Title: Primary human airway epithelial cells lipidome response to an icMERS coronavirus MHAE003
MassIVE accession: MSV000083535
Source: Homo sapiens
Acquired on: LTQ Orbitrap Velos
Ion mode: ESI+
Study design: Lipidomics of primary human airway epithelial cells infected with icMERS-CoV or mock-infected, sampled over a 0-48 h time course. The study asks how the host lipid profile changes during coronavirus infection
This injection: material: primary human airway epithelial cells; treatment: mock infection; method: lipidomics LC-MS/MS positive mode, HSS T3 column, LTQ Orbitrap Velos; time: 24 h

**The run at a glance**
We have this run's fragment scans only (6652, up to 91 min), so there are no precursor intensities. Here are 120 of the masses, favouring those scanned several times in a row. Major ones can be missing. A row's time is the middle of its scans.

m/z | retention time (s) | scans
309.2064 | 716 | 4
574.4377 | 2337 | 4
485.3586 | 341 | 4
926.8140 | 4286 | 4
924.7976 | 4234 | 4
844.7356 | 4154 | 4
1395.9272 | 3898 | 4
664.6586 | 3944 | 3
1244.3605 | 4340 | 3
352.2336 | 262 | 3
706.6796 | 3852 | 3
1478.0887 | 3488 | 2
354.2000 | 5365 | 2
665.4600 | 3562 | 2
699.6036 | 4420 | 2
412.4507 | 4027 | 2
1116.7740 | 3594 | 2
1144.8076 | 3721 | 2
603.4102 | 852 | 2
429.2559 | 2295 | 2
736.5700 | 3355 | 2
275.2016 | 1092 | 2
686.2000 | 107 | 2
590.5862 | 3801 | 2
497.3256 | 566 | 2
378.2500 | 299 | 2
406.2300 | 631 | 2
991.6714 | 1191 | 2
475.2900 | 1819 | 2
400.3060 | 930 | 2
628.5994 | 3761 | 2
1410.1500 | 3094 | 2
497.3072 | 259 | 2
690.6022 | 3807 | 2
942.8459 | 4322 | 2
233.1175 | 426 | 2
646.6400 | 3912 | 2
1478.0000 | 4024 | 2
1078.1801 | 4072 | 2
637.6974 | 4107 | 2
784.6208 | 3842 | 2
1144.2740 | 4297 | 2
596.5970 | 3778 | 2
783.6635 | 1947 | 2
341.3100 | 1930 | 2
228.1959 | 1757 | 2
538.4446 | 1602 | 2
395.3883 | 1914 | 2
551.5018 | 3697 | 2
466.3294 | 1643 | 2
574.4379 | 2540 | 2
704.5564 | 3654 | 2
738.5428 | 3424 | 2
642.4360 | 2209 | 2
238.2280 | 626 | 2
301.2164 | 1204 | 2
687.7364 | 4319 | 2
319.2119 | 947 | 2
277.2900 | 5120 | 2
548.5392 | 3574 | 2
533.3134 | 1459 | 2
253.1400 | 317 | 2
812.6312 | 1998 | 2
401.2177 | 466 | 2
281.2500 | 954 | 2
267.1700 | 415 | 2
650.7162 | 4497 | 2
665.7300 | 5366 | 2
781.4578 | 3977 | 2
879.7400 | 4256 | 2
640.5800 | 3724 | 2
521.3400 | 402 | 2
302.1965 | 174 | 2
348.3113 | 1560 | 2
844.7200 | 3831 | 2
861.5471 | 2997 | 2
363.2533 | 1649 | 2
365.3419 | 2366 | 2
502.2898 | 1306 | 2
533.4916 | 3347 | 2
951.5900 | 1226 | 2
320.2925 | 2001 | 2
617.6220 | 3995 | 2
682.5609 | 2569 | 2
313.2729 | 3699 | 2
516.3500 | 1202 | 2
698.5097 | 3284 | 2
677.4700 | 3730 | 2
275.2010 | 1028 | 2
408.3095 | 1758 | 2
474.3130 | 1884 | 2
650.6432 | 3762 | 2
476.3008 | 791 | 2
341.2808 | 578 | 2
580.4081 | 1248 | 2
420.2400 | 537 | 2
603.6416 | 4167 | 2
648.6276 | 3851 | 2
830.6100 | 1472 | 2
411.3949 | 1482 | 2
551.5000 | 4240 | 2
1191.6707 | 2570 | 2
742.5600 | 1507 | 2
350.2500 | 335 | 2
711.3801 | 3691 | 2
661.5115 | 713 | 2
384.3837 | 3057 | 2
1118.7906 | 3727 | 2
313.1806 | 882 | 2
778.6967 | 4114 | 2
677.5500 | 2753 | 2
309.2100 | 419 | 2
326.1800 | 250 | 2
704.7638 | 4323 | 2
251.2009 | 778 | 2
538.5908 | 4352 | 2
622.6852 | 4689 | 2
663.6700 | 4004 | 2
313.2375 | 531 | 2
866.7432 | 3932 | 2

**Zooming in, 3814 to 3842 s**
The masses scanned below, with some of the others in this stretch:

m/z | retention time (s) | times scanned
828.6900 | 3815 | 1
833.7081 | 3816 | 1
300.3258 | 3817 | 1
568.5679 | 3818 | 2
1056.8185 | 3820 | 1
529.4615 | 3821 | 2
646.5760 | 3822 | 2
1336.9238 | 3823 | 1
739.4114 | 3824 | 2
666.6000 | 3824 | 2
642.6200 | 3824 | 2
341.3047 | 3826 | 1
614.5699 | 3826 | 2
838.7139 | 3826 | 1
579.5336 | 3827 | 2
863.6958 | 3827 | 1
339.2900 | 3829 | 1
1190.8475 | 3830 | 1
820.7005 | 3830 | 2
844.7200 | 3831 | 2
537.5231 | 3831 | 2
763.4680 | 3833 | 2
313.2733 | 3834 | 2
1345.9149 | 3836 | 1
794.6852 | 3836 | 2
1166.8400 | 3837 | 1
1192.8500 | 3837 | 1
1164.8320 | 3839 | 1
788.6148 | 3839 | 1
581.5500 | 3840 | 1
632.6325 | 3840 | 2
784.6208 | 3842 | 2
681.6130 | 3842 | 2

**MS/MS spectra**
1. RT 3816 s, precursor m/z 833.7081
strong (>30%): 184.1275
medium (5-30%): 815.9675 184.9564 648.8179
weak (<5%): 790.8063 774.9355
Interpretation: Ion formula probably C47H98N2O7P+. A better scan would help confirm this. Some main peaks are unassigned, so the spectrum may be mixed.

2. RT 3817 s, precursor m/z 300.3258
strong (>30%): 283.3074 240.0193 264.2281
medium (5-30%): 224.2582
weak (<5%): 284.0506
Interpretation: Ion formula probably C19H42NO+. A better scan would help confirm this. Some main peaks are unassigned, so the spectrum may be mixed.

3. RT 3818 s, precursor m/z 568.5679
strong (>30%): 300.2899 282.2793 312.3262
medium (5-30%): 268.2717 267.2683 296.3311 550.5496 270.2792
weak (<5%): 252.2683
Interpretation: Probably Cer 36:0;O2, C36H73NO3, as [M+H]+.
Fragment ions: 312.3262: C20H42NO+ | 300.2899: C18H38NO2+ | 296.3311: C20H42N+ | 282.2793: C18H36NO+ | 267.2683: C18H35O+ | 252.2683: C17H34N+

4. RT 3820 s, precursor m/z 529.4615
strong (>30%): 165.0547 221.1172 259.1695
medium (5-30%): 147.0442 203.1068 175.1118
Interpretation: [M+H]+ of C35H60O3; a weak lead is CCCCCCCCCCCCCCCCCCOC(=O)C=Cc1cc(C(C)(C)C)c(O)c(C(C)(C)C)c1 or something close to it. Likely class: Fatty Acyls.
Fragment ions: 259.1695: C17H23O2+ | 221.1172: C13H17O3+ | 203.1068: C13H15O2+ | 175.1118: C12H15O+ | 165.0547: C9H9O3+ | 147.0442: C9H7O2+

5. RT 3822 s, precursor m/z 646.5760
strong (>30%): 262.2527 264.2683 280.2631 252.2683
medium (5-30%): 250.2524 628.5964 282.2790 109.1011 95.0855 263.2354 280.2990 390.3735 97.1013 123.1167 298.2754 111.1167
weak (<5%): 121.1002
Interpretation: Reads as inorganic or metal-containing ion. A better scan would help confirm this.

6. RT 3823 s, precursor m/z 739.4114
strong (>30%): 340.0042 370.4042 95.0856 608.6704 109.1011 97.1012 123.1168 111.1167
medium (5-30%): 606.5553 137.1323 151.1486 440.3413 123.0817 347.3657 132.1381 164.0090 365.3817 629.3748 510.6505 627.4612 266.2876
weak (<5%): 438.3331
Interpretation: Fragments with one fitting formula: 151.1486 C11H19+, 137.1323 C10H17+, 132.1381 C7H18NO+, 123.1168 C9H15+, 111.1167 C8H15+, 109.1011 C8H13+, 97.1012 C7H13+, 95.0856 C7H11+. Formula: undetermined. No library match.

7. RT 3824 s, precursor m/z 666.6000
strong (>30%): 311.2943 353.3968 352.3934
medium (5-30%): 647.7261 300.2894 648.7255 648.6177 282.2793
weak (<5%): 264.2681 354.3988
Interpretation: Ion formula probably C41H80NO5+.
Fragment ions: 352.3934: C24H50N+ | 311.2943: C20H39O2+ | 300.2894: C18H38NO2+ | 282.2793: C18H36NO+ | 264.2681: C18H34N+

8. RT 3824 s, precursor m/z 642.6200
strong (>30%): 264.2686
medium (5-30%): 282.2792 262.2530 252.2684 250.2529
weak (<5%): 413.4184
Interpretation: [M+H-H2O]+ of Cer 18:1;O2/25:2, C43H81NO3 (rule-based lipid annotation).
Fragment ions: 282.2792: C18H36NO+ | 264.2686: C18H34N+ | 262.2530: C18H32N+ | 252.2684: C17H34N+ | 250.2529: C17H32N+

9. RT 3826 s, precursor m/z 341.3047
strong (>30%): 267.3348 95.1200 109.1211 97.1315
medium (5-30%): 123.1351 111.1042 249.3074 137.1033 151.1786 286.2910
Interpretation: Ion formula C21H41O3+; adduct and structure open. A better scan would help confirm this.

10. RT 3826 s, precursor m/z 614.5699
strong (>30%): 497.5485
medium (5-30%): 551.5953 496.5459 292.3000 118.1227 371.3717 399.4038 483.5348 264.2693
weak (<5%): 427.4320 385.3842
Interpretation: Ion formula probably C37H76NO5+. The call may need more than this one scan.

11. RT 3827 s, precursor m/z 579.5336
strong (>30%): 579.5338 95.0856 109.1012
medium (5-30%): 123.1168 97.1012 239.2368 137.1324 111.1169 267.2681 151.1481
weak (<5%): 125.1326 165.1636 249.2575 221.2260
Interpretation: Ion formula probably C37H71O4+.
Fragment ions: 579.5338: C37H71O4+ (precursor) | 267.2681: C18H35O+ | 249.2575: C18H33+ | 239.2368: C16H31O+ | 221.2260: C16H29+ | 165.1636: C12H21+ | 151.1481: C11H19+ | 137.1324: C10H17+ | 125.1326: C9H17+ | 123.1168: C9H15+ | 111.1169: C8H15+ | 109.1012: C8H13+ | 97.1012: C7H13+ | 95.0856: C7H11+

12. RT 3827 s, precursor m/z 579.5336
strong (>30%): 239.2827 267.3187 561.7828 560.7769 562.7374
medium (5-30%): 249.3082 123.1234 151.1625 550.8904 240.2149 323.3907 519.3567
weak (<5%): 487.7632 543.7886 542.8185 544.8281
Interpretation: Ion formula C37H71O4+; adduct and structure open. A better scan would help confirm this.

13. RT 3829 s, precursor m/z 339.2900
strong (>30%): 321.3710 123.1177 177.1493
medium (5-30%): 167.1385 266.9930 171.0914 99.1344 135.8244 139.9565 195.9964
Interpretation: Ion formula C21H39O3+; adduct and structure open. A better scan would help confirm this.

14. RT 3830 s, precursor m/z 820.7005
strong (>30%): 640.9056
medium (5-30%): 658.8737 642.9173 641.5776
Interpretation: Ion formula C50H94NO7+; adduct and structure open. A better scan would help confirm this. Some main peaks are unassigned, so the spectrum may be mixed.

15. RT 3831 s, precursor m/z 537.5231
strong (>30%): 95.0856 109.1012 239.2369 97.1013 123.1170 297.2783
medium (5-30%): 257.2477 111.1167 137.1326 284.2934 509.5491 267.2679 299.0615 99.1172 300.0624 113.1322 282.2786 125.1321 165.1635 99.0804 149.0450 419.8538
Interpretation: Formula candidates: C35H69O3+ 0.51. Top candidate: [M+H]+ of C35H68O3. If C35H69O3+: fragment formulas: 297.2783 C19H37O2+, 267.2679 C18H35O+, 257.2477 C16H33O2+, 239.2369 C16H31O+, 165.1635 C12H21+, 137.1326 C10H17+, 125.1321 C9H17+, 123.1170 C9H15+, 113.1322 C8H17+, 111.1167 C8H15+, 109.1012 C8H13+, 99.1172 C7H15+, 99.0804 C6H11O+, 97.1013 C7H13+, 95.0856 C7H11+. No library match.

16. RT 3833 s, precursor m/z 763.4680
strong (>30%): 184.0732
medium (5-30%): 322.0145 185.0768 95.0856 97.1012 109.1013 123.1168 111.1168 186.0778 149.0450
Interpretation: Fragments with one fitting formula: 123.1168 C9H15+, 111.1168 C8H15+, 109.1013 C8H13+, 97.1012 C7H13+, 95.0856 C7H11+. Formula: undetermined. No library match.

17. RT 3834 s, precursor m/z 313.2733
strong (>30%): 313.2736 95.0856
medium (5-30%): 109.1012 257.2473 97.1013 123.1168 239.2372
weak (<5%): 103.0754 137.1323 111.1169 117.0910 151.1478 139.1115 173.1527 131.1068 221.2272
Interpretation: Probably MG 16:0, C19H38O4, as [M+H-H2O]+.
Fragment ions: 313.2736: C19H37O3+ (precursor) | 257.2473: C16H33O2+ | 239.2372: C16H31O+ | 221.2272: C16H29+ | 173.1527: C10H21O2+ | 151.1478: C11H19+ | 139.1115: C9H15O+ | 137.1323: C10H17+ | 131.1068: C7H15O2+ | 123.1168: C9H15+ | 117.0910: C6H13O2+ | 111.1169: C8H15+ | 109.1012: C8H13+ | 103.0754: C5H11O2+ | 97.1013: C7H13+ | 95.0856: C7H11+

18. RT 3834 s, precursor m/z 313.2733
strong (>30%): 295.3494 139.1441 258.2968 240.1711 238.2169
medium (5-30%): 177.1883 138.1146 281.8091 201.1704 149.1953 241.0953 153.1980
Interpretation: Ion formula C19H37O3+; adduct and structure open. A better scan would help confirm this. Some main peaks are unassigned, so the spectrum may be mixed.

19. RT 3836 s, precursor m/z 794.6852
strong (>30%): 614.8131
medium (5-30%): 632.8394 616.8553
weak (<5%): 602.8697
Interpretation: Ion formula C48H92NO7+; adduct and structure open. A better scan would help confirm this. Some main peaks are unassigned, so the spectrum may be mixed.

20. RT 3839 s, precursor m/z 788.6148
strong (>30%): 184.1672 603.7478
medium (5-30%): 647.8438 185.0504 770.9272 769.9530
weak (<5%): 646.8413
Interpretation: Ion formula probably C44H87NO8P+. A better scan would help confirm this. Some main peaks are unassigned, so the spectrum may be mixed.

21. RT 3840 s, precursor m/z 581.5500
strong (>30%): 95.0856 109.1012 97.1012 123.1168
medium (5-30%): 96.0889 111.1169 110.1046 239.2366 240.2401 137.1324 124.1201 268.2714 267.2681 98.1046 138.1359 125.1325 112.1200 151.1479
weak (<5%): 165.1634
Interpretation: Ion formula probably C37H73O4+. A better scan would help confirm this.
Fragment ions: 267.2681: C18H35O+ | 239.2366: C16H31O+ | 165.1634: C12H21+ | 151.1479: C11H19+ | 137.1324: C10H17+ | 125.1325: C9H17+ | 123.1168: C9H15+ | 111.1169: C8H15+ | 109.1012: C8H13+ | 97.1012: C7H13+ | 95.0856: C7H11+

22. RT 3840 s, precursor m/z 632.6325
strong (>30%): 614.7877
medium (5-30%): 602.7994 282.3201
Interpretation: Reads as inorganic or metal-containing ion.

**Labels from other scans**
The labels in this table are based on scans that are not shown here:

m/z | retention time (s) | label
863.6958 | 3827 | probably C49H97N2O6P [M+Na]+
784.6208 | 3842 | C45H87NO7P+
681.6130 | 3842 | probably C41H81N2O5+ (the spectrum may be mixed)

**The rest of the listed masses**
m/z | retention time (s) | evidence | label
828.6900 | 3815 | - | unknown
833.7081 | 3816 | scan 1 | tentatively C47H98N2O7P+ (the spectrum may be mixed)
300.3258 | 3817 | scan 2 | tentatively C19H42NO+ (the spectrum may be mixed)
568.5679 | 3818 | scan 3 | likely Cer 36:0;O2, C36H73NO3 [M+H]+
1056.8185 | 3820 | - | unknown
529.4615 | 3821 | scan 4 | tentatively CCCCCCCCCCCCCCCCCCOC(=O)C=Cc1cc(C(C)(C)C)c(O)c(C(C)(C)C)c1 or an isomer, C35H60O3 [M+H]+, usually a lab contaminant
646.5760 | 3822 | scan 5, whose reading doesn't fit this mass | unknown
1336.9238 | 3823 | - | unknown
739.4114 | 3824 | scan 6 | unknown
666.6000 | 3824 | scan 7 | tentatively C41H80NO5+
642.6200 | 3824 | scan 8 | Cer 18:1;O2/25:2, C43H81NO3 [M+H-H2O]+
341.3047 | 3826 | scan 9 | probably C21H41O3+
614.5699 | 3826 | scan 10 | tentatively C37H76NO5+
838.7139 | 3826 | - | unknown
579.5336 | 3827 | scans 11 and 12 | tentatively C37H71O4+
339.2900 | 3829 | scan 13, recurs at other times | probably C21H39O3+ (perhaps background, or a peak's tail)
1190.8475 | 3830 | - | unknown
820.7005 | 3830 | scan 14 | probably C50H94NO7+ (the spectrum may be mixed)
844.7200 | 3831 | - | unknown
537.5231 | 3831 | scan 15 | unknown
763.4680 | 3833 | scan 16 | unknown
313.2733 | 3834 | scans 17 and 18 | likely MG 16:0, C19H38O4 [M+H-H2O]+
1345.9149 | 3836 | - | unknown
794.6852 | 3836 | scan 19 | probably C48H92NO7+ (the spectrum may be mixed)
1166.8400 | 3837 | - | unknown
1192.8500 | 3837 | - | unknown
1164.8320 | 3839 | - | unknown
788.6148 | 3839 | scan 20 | tentatively C44H87NO8P+ (the spectrum may be mixed)
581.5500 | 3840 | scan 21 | tentatively C37H73O4+
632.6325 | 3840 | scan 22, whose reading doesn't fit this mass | unknown